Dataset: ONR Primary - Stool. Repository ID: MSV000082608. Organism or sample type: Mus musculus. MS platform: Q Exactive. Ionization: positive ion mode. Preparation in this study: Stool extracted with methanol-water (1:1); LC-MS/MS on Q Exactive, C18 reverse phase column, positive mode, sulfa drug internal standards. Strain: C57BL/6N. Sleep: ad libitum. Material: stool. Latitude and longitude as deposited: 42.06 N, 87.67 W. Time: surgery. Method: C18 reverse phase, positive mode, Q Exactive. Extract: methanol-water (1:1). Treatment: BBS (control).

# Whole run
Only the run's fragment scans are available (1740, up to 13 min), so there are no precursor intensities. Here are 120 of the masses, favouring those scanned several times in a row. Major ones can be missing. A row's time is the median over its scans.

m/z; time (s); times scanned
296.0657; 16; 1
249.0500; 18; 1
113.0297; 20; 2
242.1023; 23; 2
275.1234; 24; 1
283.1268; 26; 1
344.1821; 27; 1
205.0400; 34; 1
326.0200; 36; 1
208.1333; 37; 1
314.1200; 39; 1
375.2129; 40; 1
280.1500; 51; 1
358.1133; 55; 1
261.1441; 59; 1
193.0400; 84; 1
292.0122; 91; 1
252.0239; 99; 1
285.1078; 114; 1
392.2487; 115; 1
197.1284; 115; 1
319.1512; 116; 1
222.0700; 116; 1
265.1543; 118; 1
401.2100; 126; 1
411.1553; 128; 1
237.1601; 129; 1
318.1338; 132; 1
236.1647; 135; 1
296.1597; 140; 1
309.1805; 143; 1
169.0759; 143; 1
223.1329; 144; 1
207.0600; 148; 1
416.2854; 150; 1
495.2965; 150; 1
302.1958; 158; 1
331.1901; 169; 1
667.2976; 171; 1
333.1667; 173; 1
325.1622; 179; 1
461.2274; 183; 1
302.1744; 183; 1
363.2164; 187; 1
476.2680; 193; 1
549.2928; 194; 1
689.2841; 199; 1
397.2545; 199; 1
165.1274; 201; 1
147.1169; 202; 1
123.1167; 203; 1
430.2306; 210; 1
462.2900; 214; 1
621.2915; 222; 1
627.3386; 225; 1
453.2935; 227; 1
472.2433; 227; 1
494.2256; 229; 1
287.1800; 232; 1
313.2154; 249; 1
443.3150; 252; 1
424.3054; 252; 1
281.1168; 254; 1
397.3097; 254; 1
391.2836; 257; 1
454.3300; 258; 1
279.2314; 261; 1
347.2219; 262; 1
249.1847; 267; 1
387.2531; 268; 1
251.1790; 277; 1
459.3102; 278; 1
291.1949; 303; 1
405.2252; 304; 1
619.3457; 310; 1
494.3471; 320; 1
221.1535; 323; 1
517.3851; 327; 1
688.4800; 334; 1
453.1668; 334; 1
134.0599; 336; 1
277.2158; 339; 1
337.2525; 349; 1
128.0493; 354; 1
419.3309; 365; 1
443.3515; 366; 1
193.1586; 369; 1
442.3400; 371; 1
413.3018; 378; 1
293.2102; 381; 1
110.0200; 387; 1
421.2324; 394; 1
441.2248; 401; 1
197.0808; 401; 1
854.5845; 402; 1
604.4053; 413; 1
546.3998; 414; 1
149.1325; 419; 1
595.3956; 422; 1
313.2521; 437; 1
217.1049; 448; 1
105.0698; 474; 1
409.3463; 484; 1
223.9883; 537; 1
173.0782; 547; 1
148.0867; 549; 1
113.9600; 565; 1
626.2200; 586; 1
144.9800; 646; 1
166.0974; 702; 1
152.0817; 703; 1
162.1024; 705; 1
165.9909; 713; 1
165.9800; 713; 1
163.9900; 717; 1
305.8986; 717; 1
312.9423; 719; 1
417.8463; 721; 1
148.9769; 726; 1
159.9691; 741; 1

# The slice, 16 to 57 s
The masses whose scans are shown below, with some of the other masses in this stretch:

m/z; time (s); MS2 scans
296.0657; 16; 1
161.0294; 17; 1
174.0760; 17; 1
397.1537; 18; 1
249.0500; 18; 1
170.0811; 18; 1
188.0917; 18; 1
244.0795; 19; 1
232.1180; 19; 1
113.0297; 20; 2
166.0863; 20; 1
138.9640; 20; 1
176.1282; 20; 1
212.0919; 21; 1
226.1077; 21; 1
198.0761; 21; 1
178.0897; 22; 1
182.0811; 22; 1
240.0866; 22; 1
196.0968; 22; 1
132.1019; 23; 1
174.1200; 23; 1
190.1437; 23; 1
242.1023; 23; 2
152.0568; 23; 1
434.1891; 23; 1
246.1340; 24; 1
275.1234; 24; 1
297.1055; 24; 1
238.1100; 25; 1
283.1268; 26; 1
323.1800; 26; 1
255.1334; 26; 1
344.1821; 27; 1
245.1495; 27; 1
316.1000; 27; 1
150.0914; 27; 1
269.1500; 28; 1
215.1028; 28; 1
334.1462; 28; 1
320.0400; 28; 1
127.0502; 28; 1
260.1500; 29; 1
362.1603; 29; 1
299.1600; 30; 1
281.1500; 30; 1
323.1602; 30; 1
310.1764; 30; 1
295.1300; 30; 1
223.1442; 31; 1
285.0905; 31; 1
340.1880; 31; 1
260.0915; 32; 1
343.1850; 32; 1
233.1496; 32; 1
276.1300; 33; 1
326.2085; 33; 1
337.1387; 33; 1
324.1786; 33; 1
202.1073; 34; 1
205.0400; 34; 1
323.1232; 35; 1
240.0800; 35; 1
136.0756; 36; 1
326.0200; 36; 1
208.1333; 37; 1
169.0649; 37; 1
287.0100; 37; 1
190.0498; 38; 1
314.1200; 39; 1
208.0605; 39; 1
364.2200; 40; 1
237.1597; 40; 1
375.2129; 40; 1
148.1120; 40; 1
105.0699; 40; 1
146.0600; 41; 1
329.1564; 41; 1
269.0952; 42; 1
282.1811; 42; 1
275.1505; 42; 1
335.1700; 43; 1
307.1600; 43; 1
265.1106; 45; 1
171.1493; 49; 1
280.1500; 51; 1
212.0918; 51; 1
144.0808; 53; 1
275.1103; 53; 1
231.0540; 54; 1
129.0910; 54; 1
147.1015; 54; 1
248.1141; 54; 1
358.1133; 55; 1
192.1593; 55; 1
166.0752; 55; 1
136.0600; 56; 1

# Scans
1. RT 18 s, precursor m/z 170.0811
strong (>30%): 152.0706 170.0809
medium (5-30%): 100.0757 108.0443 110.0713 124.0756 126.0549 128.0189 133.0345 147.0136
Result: Composition C8H12NO3+; not identified further.
Assigned peaks: 100.0757 C5H10NO+ (loss of C3H2O2) | 108.0443 C6H6NO+ (loss of C2H6O2) | 124.0756 C7H10NO+ (loss of CH2O2) | 126.0549 C6H8NO2+ (loss of C2H4O) | 152.0706 C8H10NO2+ (loss of H2O) | 170.0809 C8H12NO3+ precursor

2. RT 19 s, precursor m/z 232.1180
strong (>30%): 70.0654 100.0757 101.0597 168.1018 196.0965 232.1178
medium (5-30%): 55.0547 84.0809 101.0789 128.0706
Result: C10H18NO5+; most likely C10H17NO5 as [M+H]+. No structure assigned.
Assigned peaks: 55.0547 C4H7+ | 70.0654 C4H8N+ | 84.0809 C5H10N+ | 100.0757 C5H10NO+ | 101.0597 C5H9O2+ | 128.0706 C6H10NO2+ | 168.1018 C9H14NO2+ (loss of CH2O2 + H2O) | 196.0965 C10H14NO3+ (loss of 2 H2O) | 232.1178 C10H18NO5+ precursor

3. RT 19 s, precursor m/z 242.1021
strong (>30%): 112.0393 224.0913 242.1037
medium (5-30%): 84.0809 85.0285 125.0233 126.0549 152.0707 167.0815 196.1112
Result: Composition C11H16NO5+; not identified further.
Assigned peaks: 84.0809 C5H10N+ | 85.0285 C4H5O2+ | 112.0393 C5H6NO2+ | 125.0233 C6H5O3+ | 126.0549 C6H8NO2+ | 152.0707 C8H10NO2+ (loss of C3H6O3) | 224.0913 C11H14NO4+ (loss of H2O) | 242.1037 C11H16NO5+ precursor

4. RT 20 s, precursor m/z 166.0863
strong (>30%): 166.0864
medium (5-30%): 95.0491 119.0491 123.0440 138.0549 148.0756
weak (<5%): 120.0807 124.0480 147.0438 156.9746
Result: Composition C9H12NO2+; not identified further.
Assigned peaks: 95.0491 C6H7O+ (loss of C3H5NO) | 119.0491 C8H7O+ (loss of CH5NO) | 120.0807 C8H10N+ (loss of CH2O2) | 123.0440 C7H7O2+ (loss of C2H5N) | 138.0549 C7H8NO2+ (loss of C2H4) | 148.0756 C9H10NO+ (loss of H2O) | 166.0864 C9H12NO2+ precursor

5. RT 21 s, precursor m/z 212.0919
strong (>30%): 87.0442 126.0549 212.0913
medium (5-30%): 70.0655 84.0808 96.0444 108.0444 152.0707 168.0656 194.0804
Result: C10H14NO4+; most likely C10H13NO4 as [M+H]+. No structure assigned.
Assigned peaks: 70.0655 C4H8N+ | 84.0808 C5H10N+ | 87.0442 C4H7O2+ | 96.0444 C5H6NO+ | 108.0444 C6H6NO+ | 126.0549 C6H8NO2+ (loss of C4H6O2) | 152.0707 C8H10NO2+ (loss of C2H4O2) | 168.0656 C8H10NO3+ (loss of C2H4O) | 194.0804 C10H12NO3+ (loss of H2O) | 212.0913 C10H14NO4+ precursor
Structure candidates for C10H13NO4 [M+H]+, most likely first: 4-[2-formyl-5-(hydroxymethyl)pyrrol-1-yl]butanoic acid, O=Cc1ccc(CO)n1CCCC(=O)O (0.14) | not listed (0.86)

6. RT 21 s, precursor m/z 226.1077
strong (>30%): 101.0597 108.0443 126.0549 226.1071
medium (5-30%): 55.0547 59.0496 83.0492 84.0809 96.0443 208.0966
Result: Composition C11H16NO4+; not identified further.
Assigned peaks: 55.0547 C4H7+ | 59.0496 C3H7O+ | 83.0492 C5H7O+ | 84.0809 C5H10N+ | 96.0443 C5H6NO+ | 101.0597 C5H9O2+ | 108.0443 C6H6NO+ | 126.0549 C6H8NO2+ | 208.0966 C11H14NO3+ (loss of H2O) | 226.1071 C11H16NO4+ precursor

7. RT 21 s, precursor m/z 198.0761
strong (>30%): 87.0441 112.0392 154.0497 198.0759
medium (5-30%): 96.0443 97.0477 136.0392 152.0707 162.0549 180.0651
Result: Composition C9H12NO4+; not identified further.
Assigned peaks: 87.0441 C4H7O2+ | 96.0443 C5H6NO+ | 112.0392 C5H6NO2+ (loss of C4H6O2) | 136.0392 C7H6NO2+ (loss of C2H6O2) | 152.0707 C8H10NO2+ (loss of CH2O2) | 154.0497 C7H8NO3+ (loss of C2H4O) | 162.0549 C9H8NO2+ (loss of 2 H2O) | 180.0651 C9H10NO3+ (loss of H2O) | 198.0759 C9H12NO4+ precursor
Structure candidates for C9H11NO4 [M+H]+, most likely first: CC(O)C1C(=O)N2C(C(=O)O)=CCC12 (0.37) | not listed (0.63)

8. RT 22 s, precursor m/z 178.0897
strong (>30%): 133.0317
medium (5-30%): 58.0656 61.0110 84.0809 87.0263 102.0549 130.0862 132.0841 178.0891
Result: Composition C7H16NO2S+; not identified further.
Assigned peaks: 58.0656 C3H8N+ | 61.0110 C2H5S+ | 84.0809 C5H10N+ (loss of C2H6O2S) | 87.0263 C4H7S+ (loss of C3H9NO2) | 102.0549 C4H8NO2+ (loss of C3H8S) | 130.0862 C6H12NO2+ (loss of CH4S) | 132.0841 C6H14NS+ (loss of CH2O2) | 133.0317 C5H9O2S+ (loss of C2H7N) | 178.0891 C7H16NO2S+ precursor

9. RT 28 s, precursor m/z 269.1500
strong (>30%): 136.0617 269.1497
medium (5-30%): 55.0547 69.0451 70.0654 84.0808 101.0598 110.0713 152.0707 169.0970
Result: C13H21N2O4+; most likely C13H20N2O4 as [M+H]+. No structure assigned. This scan alone may not settle the call.
Assigned peaks: 55.0547 C4H7+ | 69.0451 C3H5N2+ | 70.0654 C4H8N+ | 84.0808 C5H10N+ | 101.0598 C5H9O2+ | 152.0707 C8H10NO2+ | 169.0970 C8H13N2O2+ | 269.1497 C13H21N2O4+ precursor
Structure candidates for C13H20N2O4 [M+H]+, most likely first: Cc1ncc(CO)c(CNC(C(=O)O)C(C)C)c1O (0.34) | not listed (0.66)

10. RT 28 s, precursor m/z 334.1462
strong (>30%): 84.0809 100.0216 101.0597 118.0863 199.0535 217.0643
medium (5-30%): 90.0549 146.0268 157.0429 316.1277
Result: Small ions: 118.0863 C5H12NO2+, 101.0597 C5H9O2+, 90.0549 C3H8NO2+, 84.0809 C5H10N+.

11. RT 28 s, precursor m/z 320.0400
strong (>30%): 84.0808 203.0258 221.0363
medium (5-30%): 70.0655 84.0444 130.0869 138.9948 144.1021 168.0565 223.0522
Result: Small ions: 84.0808 C5H10N+, 84.0444 C4H6NO+, 70.0655 C4H8N+.

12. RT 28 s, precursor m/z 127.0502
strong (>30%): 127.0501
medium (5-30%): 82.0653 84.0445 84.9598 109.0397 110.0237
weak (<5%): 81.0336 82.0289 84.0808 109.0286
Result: [M+H]+ of C5H6N2O2, probably Thymine, Cc1cnc(O)nc1O.
Assigned peaks: 82.0289 C4H4NO+ (loss of CH3NO) | 84.0445 C4H6NO+ (loss of HNCO) | 109.0397 C5H5N2O+ (loss of H2O) | 110.0237 C5H4NO2+ (loss of NH3) | 127.0501 C5H7N2O2+ precursor
Structure candidates for C5H6N2O2 [M+H]+, most likely first: Thymine, Cc1cnc(O)nc1O (0.80) | 5-methyl-1,2-dihydropyridazine-3,4-dione, Cc1c[nH][nH]c(=O)c1=O (0.03) | not listed (0.17)

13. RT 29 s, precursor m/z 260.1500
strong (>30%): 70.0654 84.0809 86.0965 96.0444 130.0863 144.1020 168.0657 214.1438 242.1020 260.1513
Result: Neutral losses: CH2O2 to 214.1438. Small ions: 144.1020 C7H14NO2+, 130.0863 C6H12NO2+, 96.0444 C5H6NO+, 86.0965 C5H12N+, 84.0809 C5H10N+, 70.0654 C4H8N+.

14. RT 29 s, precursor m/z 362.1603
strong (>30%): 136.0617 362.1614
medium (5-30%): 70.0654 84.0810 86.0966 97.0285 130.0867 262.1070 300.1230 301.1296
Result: Small ions: 136.0617 C5H6N5+, 130.0867 C6H12NO2+, 97.0285 C5H5O2+, 86.0966 C5H12N+, 84.0810 C5H10N+, 70.0654 C4H8N+.

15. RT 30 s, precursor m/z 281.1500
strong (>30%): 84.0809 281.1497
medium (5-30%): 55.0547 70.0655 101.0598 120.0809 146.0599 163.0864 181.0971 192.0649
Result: Composition C14H21N2O4+; not identified further. This scan alone may not settle the call.
Assigned peaks: 55.0547 C4H7+ | 70.0655 C4H8N+ | 84.0809 C5H10N+ | 101.0598 C5H9O2+ | 120.0809 C8H10N+ | 146.0599 C9H8NO+ | 163.0864 C9H11N2O+ | 181.0971 C9H13N2O2+ | 192.0649 C10H10NO3+ (loss of C4H11NO) | 281.1497 C14H21N2O4+ precursor

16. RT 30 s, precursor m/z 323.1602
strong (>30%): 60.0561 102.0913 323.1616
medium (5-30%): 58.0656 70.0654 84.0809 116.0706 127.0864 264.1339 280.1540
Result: Neutral losses: HNCO to 280.1540. Small ions: 127.0864 C6H11N2O+, 116.0706 C5H10NO2+, 102.0913 C5H12NO+, 84.0809 C5H10N+, 70.0654 C4H8N+, 58.0656 C3H8N+.

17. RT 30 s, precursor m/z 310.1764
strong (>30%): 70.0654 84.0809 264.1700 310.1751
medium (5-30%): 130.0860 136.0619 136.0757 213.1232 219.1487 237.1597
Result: C15H24N3O4+; most likely C15H23N3O4 as [M+H]+. No structure assigned.
Assigned peaks: 70.0654 C4H8N+ | 84.0809 C5H10N+ | 130.0860 C6H12NO2+ | 136.0757 C8H10NO+ | 213.1232 C10H17N2O3+ (loss of C5H7NO) | 219.1487 C13H19N2O+ (loss of C2H5NO3) | 237.1597 C13H21N2O2+ (loss of C2H3NO2) | 264.1700 C14H22N3O2+ (loss of CH2O2) | 310.1751 C15H24N3O4+ precursor
Structure candidates for C15H23N3O4 [M+H]+, most likely first: Pro-Pro-Pro, O=C(O)C1CCCN1C(=O)C1CCCN1C(=O)C1CCCN1 (0.48) | not listed (0.52)

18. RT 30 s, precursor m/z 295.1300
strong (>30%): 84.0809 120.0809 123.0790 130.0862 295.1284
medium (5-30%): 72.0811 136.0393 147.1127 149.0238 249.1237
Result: C14H19N2O5+; most likely C14H18N2O5 as [M+H]+. No structure assigned.
Assigned peaks: 72.0811 C4H10N+ | 84.0809 C5H10N+ | 120.0809 C8H10N+ | 130.0862 C6H12NO2+ | 136.0393 C7H6NO2+ | 147.1127 C6H15N2O2+ | 149.0238 C8H5O3+ | 249.1237 C13H17N2O3+ (loss of CH2O2) | 295.1284 C14H19N2O5+ precursor

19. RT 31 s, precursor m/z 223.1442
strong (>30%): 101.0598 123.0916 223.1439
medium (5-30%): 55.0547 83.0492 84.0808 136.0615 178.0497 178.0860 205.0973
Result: Tentative composition C12H19N2O2+.
Assigned peaks: 55.0547 C4H7+ | 83.0492 C5H7O+ | 84.0808 C5H10N+ | 101.0598 C5H9O2+ | 123.0916 C7H11N2+ | 178.0860 C10H12NO2+ (loss of C2H7N) | 223.1439 C12H19N2O2+ precursor

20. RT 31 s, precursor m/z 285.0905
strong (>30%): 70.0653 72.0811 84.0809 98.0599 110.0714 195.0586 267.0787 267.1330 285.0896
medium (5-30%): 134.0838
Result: Candidate ion formulas, none certain: C12H17N2O4S+ 0.82. The first would be C12H16N2O4S as [M+H]+. Under C12H17N2O4S+: assigned ions: 267.0787 C12H15N2O3S+, 195.0586 C9H11N2OS+, 98.0599 C5H8NO+, 84.0809 C5H10N+, 72.0811 C4H10N+, 70.0653 C4H8N+.

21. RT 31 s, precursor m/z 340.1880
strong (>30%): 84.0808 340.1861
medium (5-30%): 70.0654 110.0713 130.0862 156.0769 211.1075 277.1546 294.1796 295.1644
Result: Tentative composition C16H26N3O5+.
Assigned peaks: 70.0654 C4H8N+ | 84.0808 C5H10N+ | 110.0713 C5H8N3+ | 130.0862 C6H12NO2+ | 156.0769 C6H10N3O2+ | 211.1075 C10H15N2O3+ | 277.1546 C15H21N2O3+ (loss of CH5NO2) | 295.1644 C15H23N2O4+ (loss of CH3NO) | 340.1861 C16H26N3O5+ precursor

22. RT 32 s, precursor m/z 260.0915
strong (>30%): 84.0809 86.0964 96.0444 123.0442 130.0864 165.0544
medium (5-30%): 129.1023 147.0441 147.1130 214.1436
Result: Tentative composition C14H14NO4+.
Assigned peaks: 96.0444 C5H6NO+ | 123.0442 C7H7O2+ | 147.0441 C9H7O2+ | 165.0544 C9H9O3+ (loss of C5H5NO)
Structure candidates for C14H14NO4 [M]+, most likely first: O=C(O)C(Cc1ccc(O)cc1)[n+]1cccc(O)c1 (in silico) (0.12) | not listed (0.88)

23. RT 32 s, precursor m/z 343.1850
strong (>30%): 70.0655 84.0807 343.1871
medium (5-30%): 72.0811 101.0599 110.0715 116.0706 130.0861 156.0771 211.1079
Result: Small ions: 130.0861 C6H12NO2+, 116.0706 C5H10NO2+, 110.0715 C5H8N3+, 101.0599 C5H9O2+, 84.0807 C5H10N+, 72.0811 C4H10N+, 70.0655 C4H8N+.

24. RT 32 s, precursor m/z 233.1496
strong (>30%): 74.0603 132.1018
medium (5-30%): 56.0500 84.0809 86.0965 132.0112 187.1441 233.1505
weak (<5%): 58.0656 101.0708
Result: C10H21N2O4+; most likely C10H20N2O4 as [M+H]+. No structure assigned. Likely class: Carboxylic acids and derivatives.
Assigned peaks: 56.0500 C3H6N+ | 58.0656 C3H8N+ | 74.0603 C3H8NO+ | 84.0809 C5H10N+ | 86.0965 C5H12N+ | 101.0708 C4H9N2O+ | 132.1018 C6H14NO2+ | 187.1441 C9H19N2O2+ (loss of CH2O2) | 233.1505 C10H21N2O4+ precursor

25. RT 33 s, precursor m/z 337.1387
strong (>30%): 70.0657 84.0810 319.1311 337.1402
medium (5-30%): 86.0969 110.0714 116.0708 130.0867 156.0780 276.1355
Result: Tentative composition C16H21N2O6+. This spectrum alone may not be enough to confirm it.
Assigned peaks: 70.0657 C4H8N+ | 84.0810 C5H10N+ | 86.0969 C5H12N+ | 116.0708 C5H10NO2+ | 130.0867 C6H12NO2+ | 337.1402 C16H21N2O6+ precursor

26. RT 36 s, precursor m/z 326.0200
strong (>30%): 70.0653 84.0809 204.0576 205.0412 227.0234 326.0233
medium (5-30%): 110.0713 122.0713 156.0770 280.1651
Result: Small ions: 122.0713 C6H8N3+, 110.0713 C5H8N3+, 84.0809 C5H10N+, 70.0653 C4H8N+.

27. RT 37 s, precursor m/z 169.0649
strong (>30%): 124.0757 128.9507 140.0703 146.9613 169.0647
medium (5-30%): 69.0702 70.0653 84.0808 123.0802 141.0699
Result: Neutral losses: CO to 141.0699. Small ions: 141.0699 C11H9+.

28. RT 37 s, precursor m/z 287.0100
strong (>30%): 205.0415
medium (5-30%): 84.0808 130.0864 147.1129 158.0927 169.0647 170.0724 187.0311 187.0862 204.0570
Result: Small ions: 84.0808 C5H10N+.

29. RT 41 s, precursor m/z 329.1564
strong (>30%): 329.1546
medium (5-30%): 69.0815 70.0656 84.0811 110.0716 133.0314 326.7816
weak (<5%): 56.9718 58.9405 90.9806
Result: Small ions: 110.0716 C5H8N3+, 84.0811 C5H10N+, 70.0656 C4H8N+.

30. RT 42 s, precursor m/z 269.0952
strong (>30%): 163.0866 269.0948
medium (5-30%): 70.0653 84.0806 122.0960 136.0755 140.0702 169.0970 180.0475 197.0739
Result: Candidate ion formulas, none certain: C12H17N2O3S+ 0.80. The first would be C12H16N2O3S as [M+H]+. Under C12H17N2O3S+: fragment formulas: 197.0739 C9H13N2OS+, 180.0475 C9H10NOS+, 169.0970 C8H13N2O2+, 163.0866 C9H11N2O+, 140.0702 C7H10NO2+, 136.0755 C8H10NO+, 122.0960 C8H12N+, 84.0806 C5H10N+, 70.0653 C4H8N+.

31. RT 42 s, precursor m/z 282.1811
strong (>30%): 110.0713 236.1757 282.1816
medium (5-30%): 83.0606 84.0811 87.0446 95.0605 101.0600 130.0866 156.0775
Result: Likely 3-(1H-imidazol-5-yl)-2-(octanoylamino)propanoic acid, CCCCCCCC(=O)NC(Cc1cnc[nH]1)C(=O)O or a close isomer (C14H23N3O3, [M+H]+).
Assigned peaks: 83.0606 C4H7N2+ | 84.0811 C5H10N+ | 87.0446 C4H7O2+ | 95.0605 C5H7N2+ | 101.0600 C5H9O2+ | 110.0713 C5H8N3+ | 130.0866 C6H12NO2+ | 156.0775 C6H10N3O2+ | 236.1757 C13H22N3O+ (loss of CH2O2) | 282.1816 C14H24N3O3+ precursor
Structure candidates for C14H23N3O3 [M+H]+, most likely first: 3-(1H-imidazol-5-yl)-2-(octanoylamino)propanoic acid, CCCCCCCC(=O)NC(Cc1cnc[nH]1)C(=O)O (0.21) | not listed (0.79)

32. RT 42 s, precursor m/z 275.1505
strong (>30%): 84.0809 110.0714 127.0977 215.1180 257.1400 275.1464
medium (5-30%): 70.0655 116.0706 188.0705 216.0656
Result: Candidate ion formulas, none certain: C14H19N4O2+ 0.88. The first would be C14H18N4O2 as [M+H]+. Under C14H19N4O2+: assigned ions: 257.1400 C14H17N4O+, 215.1180 C13H15N2O+, 188.0705 C11H10NO2+, 127.0977 C5H11N4+, 116.0706 C5H10NO2+, 110.0714 C5H8N3+, 84.0809 C5H10N+, 70.0655 C4H8N+. Neutral losses: H2O to 257.1400.

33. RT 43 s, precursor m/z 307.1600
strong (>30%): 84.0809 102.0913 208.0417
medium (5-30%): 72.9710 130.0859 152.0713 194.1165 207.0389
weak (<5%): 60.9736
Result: Small ions: 102.0913 C5H12NO+, 84.0809 C5H10N+.

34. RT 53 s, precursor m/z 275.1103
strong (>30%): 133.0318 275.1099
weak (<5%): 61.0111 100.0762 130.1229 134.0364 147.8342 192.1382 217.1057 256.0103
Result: Small ions: 100.0762 C5H10NO+.

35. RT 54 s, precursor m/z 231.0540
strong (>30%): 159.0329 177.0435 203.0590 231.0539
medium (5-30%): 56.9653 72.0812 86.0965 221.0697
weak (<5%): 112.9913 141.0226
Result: Candidate ion formulas, none certain: C7H11N4O3S+ 0.21. Neutral losses: CO to 203.0590. Small ions: 72.0812 C4H10N+.

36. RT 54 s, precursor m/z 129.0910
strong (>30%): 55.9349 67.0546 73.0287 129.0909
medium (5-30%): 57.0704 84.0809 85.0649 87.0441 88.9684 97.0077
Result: Neutral losses: C3H6 to 87.0441, C4H8 to 73.0287. Small ions: 87.0441 C4H7O2+, 85.0649 C5H9O+, 84.0809 C5H10N+, 73.0287 C3H5O2+, 67.0546 C5H7+, 57.0704 C4H9+.

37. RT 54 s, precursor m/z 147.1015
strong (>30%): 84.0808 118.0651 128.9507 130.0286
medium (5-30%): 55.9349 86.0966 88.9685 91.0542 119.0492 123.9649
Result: Small ions: 86.0966 C5H12N+, 84.0808 C5H10N+.

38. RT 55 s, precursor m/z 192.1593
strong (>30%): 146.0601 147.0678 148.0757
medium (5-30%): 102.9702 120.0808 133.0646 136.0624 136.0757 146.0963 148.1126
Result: Tentative composition C9H22NO3+.

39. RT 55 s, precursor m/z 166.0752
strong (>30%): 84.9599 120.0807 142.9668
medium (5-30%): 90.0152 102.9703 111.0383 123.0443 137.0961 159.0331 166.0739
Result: Small ions: 123.0443 C7H7O2+, 120.0807 C8H10N+.

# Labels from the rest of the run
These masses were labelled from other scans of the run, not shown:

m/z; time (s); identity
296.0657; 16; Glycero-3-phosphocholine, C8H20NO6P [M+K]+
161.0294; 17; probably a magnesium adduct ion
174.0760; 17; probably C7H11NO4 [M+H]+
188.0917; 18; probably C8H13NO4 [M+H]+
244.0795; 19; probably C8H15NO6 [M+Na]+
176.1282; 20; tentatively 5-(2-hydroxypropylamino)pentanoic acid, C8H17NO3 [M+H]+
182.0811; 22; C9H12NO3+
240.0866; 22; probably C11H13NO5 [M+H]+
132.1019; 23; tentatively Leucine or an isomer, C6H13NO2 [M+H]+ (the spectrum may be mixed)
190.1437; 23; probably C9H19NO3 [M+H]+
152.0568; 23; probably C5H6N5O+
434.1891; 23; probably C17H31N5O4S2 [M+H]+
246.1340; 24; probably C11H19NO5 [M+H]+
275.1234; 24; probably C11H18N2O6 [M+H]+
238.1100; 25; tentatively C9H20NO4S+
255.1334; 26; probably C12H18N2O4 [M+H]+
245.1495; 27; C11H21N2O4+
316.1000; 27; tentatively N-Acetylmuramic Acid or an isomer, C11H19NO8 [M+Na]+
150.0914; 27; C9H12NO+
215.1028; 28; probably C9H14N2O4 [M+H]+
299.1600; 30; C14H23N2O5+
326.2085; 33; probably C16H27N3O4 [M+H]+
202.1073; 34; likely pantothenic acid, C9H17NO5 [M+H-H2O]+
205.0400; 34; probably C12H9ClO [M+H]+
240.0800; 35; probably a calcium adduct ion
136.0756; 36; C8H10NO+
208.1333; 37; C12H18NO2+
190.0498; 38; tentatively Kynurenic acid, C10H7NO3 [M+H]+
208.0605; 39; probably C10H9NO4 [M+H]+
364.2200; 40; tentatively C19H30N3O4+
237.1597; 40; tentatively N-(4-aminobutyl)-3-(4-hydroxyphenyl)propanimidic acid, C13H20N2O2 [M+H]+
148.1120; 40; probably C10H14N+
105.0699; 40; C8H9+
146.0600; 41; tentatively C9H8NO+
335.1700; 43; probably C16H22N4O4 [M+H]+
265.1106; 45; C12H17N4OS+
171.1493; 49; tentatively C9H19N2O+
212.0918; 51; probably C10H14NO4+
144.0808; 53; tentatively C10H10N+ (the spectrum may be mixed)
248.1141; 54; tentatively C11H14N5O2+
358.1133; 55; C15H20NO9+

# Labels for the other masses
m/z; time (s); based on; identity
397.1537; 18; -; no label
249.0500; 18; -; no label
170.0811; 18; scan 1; C8H12NO3+
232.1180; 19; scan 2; probably C10H17NO5 [M+H]+
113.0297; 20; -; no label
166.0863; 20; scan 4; C9H12NO2+
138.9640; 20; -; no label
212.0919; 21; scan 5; probably C10H13NO4 [M+H]+
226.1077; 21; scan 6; C11H16NO4+
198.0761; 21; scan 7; C9H12NO4+
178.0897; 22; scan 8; C7H16NO2S+
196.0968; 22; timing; probably [M+H-2H2O]+ of the molecule that gives 232.1180 (C10H17NO5)
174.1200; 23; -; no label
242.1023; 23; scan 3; C11H16NO5+
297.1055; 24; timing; probably [M+Na]+ of the molecule that gives 275.1234 (C11H18N2O6)
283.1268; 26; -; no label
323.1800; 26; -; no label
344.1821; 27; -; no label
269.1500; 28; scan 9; probably C13H20N2O4 [M+H]+
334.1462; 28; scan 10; no label
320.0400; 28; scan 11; no label
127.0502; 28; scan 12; likely Thymine, C5H6N2O2 [M+H]+
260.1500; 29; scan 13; no label
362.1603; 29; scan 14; no label
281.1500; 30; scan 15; probably C14H21N2O4+
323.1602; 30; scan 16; no label
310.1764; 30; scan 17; probably C15H23N3O4 [M+H]+
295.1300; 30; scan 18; probably C14H18N2O5 [M+H]+
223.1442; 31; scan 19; tentatively C12H19N2O2+
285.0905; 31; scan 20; no label
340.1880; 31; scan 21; tentatively C16H26N3O5+
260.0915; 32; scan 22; tentatively C14H14NO4+
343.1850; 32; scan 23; no label
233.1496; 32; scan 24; probably C10H20N2O4 [M+H]+
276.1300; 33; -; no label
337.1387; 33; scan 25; tentatively C16H21N2O6+
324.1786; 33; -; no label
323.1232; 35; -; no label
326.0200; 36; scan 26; no label
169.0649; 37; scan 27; no label
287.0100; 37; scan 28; no label
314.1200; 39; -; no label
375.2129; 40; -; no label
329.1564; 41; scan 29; no label
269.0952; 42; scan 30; no label
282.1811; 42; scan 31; likely 3-(1H-imidazol-5-yl)-2-(octanoylamino)propanoic acid or an isomer, C14H23N3O3 [M+H]+
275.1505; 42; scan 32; no label
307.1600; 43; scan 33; no label
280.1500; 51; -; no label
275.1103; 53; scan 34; no label
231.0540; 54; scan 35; no label
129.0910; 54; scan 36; no label
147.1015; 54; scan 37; no label
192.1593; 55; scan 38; tentatively C9H22NO3+
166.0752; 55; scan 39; no label
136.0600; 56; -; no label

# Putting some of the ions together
- At 19 s, 2 masses probably come from one molecule, C10H17NO5: 232.1180 [M+H]+ and 196.0968 [M+H-2H2O]+.
- At 24 s, 2 masses probably come from one molecule, C11H18N2O6: 275.1234 [M+H]+ and 297.1055 [M+Na]+.